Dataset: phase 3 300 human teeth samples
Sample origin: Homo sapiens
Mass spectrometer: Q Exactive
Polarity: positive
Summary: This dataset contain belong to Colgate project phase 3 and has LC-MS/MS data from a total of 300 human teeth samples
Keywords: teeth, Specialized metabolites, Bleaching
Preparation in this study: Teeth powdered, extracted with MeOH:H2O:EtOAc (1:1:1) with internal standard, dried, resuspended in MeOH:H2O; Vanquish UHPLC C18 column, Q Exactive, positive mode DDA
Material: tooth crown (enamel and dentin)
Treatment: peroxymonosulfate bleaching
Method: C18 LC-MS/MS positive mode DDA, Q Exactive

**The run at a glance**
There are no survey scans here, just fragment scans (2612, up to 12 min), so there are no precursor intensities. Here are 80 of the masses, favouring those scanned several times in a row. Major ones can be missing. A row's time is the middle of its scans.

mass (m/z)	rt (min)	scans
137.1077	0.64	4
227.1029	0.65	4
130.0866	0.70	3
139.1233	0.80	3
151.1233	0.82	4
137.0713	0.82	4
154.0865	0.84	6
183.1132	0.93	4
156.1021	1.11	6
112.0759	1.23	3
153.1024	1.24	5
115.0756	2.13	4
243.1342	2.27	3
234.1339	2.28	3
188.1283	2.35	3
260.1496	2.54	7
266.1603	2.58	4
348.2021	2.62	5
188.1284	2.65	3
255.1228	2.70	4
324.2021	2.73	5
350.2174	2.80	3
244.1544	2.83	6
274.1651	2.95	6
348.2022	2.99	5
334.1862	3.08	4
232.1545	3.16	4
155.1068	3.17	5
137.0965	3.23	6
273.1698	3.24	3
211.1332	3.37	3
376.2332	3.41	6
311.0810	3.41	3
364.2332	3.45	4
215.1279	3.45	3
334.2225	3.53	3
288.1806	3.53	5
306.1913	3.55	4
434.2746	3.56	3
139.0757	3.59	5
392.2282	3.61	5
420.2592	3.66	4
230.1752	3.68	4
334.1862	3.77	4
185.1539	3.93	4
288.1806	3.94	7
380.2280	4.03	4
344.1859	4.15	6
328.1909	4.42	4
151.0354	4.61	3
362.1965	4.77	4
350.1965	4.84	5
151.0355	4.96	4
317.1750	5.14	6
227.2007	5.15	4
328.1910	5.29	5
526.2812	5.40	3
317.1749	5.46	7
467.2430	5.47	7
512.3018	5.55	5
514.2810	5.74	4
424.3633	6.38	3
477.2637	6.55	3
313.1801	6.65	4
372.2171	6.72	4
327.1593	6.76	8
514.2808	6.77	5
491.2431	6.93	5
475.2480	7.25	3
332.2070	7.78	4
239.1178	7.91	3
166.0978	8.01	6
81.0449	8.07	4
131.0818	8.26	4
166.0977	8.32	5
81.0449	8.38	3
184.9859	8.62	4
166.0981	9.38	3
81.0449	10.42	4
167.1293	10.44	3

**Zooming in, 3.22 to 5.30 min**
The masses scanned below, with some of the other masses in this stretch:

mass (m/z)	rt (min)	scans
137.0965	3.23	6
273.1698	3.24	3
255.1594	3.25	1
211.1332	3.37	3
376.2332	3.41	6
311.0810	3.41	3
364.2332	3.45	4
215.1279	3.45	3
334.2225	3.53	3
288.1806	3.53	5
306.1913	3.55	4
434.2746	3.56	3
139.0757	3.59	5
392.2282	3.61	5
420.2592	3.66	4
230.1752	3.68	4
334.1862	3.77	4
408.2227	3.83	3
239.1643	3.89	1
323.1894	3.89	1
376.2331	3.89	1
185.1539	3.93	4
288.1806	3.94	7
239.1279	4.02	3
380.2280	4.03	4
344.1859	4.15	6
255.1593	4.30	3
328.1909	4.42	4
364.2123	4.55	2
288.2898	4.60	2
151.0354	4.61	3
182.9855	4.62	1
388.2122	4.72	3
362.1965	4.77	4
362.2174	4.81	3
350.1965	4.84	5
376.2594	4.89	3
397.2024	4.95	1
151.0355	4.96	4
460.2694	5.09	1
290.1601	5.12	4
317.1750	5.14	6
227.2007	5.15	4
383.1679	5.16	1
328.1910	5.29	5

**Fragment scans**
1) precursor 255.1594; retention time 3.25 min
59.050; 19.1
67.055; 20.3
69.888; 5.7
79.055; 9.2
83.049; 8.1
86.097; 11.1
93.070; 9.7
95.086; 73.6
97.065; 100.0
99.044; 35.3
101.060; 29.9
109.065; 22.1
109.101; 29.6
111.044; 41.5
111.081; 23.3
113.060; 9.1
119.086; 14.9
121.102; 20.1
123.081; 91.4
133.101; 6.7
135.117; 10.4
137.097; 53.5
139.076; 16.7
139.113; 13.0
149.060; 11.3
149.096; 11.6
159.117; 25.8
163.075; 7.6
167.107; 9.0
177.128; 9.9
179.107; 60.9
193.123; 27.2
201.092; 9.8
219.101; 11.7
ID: Precursor loses C6H10O4 to 109.101. By mass alone: 137.097 C9H13O+, 111.044 C6H7O2+, 99.044 C5H7O2+, 97.065 C6H9O+, 95.086 C7H11+.

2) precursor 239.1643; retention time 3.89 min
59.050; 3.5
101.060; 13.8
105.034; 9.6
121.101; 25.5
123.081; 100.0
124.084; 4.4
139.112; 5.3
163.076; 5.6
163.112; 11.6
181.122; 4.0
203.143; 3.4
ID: Peaks explained: 163.112 C11H15O+, 139.112 C9H15O+, 121.101 C9H13+, 105.034 C7H5O+, 101.060 C5H9O2+. C14H23O3+; most likely C14H22O3 as [M+H]+. No structure assigned.

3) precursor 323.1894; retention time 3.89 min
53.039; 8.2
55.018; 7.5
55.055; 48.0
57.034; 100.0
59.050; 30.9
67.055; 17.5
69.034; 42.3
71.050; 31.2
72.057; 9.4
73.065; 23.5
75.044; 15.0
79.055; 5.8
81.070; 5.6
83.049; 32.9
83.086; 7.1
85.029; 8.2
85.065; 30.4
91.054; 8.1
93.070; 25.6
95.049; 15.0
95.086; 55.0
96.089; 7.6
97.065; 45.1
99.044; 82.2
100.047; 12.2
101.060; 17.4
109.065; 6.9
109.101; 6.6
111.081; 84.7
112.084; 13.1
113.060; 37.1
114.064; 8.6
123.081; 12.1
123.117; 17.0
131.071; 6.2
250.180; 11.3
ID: C14H28NO7+; most likely C14H24O7 as [M+NH4]+. No structure assigned. What was isolated is the M+1 isotope of that ion.

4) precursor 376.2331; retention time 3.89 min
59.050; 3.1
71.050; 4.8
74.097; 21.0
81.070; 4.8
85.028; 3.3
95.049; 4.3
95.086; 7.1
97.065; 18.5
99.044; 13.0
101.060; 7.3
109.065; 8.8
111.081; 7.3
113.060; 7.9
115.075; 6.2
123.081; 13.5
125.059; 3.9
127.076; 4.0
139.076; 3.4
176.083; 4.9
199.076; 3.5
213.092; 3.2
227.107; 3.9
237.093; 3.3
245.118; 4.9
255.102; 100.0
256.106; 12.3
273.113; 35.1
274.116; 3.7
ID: Composition C18H34NO7+; not identified further. This scan alone may not settle the call. Much of the strong signal is not assigned to this ion.

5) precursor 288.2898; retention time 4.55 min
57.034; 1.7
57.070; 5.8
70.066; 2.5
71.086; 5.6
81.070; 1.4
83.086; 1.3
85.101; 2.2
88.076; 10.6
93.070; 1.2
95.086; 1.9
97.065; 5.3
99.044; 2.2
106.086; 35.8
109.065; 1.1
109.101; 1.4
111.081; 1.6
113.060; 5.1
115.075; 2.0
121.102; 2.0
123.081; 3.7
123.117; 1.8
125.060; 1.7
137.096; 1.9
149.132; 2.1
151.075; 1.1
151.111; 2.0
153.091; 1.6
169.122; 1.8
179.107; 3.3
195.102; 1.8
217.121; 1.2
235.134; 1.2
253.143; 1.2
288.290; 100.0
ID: Fragments: 106.086 C4H12NO2+, 88.076 C4H10NO+, 71.086 C5H11+, 57.070 C4H9+. Tentative composition C17H38NO2+.

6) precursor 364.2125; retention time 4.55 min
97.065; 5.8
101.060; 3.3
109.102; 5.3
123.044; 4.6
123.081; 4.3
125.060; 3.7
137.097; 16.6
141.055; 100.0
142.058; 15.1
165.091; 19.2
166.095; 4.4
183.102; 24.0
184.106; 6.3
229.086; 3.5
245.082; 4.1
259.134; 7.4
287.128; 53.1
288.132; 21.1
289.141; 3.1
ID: Fragments: 287.128 C17H19O4+, 259.134 C16H19O3+, 183.102 C10H15O3+, 165.091 C10H13O2+, 141.055 C7H9O3+, 137.097 C9H13O+. C20H30NO5+; most likely C20H26O5 as [M+NH4]+. No structure assigned.

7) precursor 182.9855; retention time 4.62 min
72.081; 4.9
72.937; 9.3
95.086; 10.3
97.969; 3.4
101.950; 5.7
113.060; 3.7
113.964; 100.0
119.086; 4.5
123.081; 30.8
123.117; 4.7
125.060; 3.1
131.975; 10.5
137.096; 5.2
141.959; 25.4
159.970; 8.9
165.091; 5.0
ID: Reads as iron adduct ion (FeC5H7N2O2+).

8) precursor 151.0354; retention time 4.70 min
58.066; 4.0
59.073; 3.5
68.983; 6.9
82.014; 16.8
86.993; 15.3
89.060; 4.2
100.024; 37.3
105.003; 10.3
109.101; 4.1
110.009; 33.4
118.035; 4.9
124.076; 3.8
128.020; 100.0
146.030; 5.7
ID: Reads as magnesium adduct ion (MgC5H7N2O2+).

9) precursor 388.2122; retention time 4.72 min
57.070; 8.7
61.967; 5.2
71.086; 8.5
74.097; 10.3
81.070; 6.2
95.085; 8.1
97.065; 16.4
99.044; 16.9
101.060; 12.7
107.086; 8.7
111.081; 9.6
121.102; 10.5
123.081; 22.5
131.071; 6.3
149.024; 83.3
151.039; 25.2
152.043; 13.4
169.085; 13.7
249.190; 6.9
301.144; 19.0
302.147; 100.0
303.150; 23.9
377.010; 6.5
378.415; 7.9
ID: Tentative composition C22H30NO5+. This scan alone may not settle the call.

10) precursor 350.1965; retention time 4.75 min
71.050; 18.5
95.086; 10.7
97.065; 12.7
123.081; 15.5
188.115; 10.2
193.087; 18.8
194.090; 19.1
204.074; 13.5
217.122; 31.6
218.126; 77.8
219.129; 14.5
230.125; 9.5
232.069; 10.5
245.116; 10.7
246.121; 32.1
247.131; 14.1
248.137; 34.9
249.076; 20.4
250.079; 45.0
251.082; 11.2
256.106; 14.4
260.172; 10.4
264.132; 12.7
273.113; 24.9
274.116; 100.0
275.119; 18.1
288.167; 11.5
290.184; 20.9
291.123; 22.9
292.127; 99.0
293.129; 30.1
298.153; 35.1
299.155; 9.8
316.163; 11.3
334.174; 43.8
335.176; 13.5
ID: Precursor loses C3H9N to 291.123. Assigned ions: 291.123 C16H19O5+, 273.113 C16H17O4+, 217.122 C14H17O2+. Tentative composition C19H28NO5+. Much of the strong signal is not assigned to this ion.

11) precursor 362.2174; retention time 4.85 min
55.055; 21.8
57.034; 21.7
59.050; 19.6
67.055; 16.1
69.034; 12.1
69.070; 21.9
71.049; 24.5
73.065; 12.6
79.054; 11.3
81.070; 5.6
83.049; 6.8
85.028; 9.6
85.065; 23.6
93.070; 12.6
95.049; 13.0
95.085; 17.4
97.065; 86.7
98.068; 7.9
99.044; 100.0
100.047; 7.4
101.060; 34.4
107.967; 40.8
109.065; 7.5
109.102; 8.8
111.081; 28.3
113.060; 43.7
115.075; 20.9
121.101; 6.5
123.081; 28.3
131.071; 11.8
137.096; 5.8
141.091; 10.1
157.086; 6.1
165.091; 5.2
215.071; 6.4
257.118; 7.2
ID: Fragments: 113.060 C6H9O2+, 101.060 C5H9O2+, 99.044 C5H7O2+, 97.065 C6H9O+. Tentative composition C17H32NO7+.

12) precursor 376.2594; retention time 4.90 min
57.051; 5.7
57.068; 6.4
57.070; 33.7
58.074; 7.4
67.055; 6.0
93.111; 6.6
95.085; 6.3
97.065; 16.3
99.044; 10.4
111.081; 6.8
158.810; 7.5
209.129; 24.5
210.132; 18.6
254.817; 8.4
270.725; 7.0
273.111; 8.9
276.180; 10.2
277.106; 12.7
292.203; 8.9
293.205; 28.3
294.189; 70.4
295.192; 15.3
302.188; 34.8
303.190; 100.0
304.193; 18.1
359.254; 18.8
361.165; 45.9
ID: Composition C21H34N3O3+; not identified further. This scan alone may not settle the call. Much of the strong signal is not assigned to this ion.

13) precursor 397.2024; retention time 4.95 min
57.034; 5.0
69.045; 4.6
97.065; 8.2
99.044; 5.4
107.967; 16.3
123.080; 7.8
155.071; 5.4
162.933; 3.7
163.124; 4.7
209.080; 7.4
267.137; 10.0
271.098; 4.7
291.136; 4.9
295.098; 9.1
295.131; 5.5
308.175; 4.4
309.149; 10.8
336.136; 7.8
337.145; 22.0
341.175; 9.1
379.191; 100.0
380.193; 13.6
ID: Precursor loses H2O to 379.191. Peaks explained: 379.191 C24H27O4+, 337.145 C21H21O4+. C24H29O5+; most likely C24H28O5 as [M+H]+. No structure assigned.

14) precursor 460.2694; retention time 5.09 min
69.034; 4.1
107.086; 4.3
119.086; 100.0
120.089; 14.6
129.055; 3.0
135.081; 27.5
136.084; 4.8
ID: By mass alone: 135.081 C9H11O+, 119.086 C9H11+. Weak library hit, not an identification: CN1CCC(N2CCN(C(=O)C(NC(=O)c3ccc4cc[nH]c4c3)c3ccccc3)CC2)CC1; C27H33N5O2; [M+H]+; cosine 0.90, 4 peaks.

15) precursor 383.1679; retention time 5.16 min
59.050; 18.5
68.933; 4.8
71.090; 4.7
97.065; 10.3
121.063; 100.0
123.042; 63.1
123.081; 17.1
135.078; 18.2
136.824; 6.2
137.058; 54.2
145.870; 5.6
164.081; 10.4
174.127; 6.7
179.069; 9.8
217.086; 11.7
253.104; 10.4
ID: C17H28NaO8+; most likely C17H28O8 as [M+Na]+. No structure assigned. This scan alone may not settle the call.

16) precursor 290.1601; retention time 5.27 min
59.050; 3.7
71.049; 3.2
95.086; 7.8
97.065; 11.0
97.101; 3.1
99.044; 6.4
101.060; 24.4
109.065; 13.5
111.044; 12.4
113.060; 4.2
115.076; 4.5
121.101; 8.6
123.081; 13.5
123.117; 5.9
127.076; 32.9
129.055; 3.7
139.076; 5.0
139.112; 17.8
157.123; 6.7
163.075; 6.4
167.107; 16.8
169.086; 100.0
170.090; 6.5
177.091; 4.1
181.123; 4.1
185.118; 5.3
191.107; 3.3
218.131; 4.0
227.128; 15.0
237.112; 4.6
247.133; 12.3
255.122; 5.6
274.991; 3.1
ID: Fragment formulas: 169.086 C9H13O3+, 127.076 C7H11O2+, 101.060 C5H9O2+. C13H24NO6+; most likely C13H20O6 as [M+NH4]+. No structure assigned.
Structure candidates for C13H20O6 [M+NH4]+, most likely first: 6,8-dioxotridecanedioic acid, O=C(O)CCCCC(=O)CC(=O)CCCCC(=O)O, p=5%; CCC1CC(=O)OC(C)CC(=O)OC(C)CC(=O)O1, p=3%; CC(C)(CC(=O)CC(=O)CC(C)(C)C(=O)O)C(=O)O (in silico), p=3%; something else, p=89%

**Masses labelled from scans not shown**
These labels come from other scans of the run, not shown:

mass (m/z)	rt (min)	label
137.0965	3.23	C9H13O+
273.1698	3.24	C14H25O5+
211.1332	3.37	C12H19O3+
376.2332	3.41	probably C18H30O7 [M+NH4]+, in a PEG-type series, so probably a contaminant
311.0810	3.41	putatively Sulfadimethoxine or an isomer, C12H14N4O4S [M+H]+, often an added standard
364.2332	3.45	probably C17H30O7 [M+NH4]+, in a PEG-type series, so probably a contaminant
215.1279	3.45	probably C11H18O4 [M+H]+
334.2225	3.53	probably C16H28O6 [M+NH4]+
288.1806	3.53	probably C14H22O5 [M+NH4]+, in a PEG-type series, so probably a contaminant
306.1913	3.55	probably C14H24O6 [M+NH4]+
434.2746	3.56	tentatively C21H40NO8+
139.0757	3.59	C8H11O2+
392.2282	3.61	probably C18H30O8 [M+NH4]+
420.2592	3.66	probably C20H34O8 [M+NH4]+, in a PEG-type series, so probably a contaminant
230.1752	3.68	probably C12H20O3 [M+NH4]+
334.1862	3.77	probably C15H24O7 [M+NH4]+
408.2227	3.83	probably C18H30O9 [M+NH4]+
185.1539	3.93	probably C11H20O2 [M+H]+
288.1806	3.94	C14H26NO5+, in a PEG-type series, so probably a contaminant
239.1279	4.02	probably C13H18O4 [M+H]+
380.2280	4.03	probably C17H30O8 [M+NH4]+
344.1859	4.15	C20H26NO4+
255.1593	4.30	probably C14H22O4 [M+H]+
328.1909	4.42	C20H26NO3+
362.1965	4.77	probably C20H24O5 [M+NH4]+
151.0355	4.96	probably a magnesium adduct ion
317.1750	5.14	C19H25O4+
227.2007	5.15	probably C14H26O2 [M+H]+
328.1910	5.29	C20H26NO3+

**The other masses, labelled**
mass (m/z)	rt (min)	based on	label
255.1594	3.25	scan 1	not assigned
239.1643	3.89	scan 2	probably C14H22O3 [M+H]+
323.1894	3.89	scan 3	perhaps an isotope peak of C14H28NO7+
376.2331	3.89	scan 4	probably C18H34NO7+ (the spectrum may be mixed), in a PEG-type series, so probably a contaminant
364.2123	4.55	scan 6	probably C20H26O5 [M+NH4]+
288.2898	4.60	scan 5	tentatively C17H38NO2+
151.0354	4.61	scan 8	probably a magnesium adduct ion
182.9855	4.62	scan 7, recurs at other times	probably an iron adduct ion (perhaps background, or a peak's tail)
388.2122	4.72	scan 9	tentatively C22H30NO5+
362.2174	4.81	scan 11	tentatively C17H32NO7+
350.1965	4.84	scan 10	tentatively C19H28NO5+ (the spectrum may be mixed)
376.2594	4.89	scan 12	probably C21H34N3O3+ (the spectrum may be mixed)
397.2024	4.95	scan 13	probably C24H28O5 [M+H]+
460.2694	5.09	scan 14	not assigned
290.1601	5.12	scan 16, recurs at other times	probably C13H20O6 [M+NH4]+ (perhaps background, or a peak's tail)
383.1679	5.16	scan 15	probably C17H28O8 [M+Na]+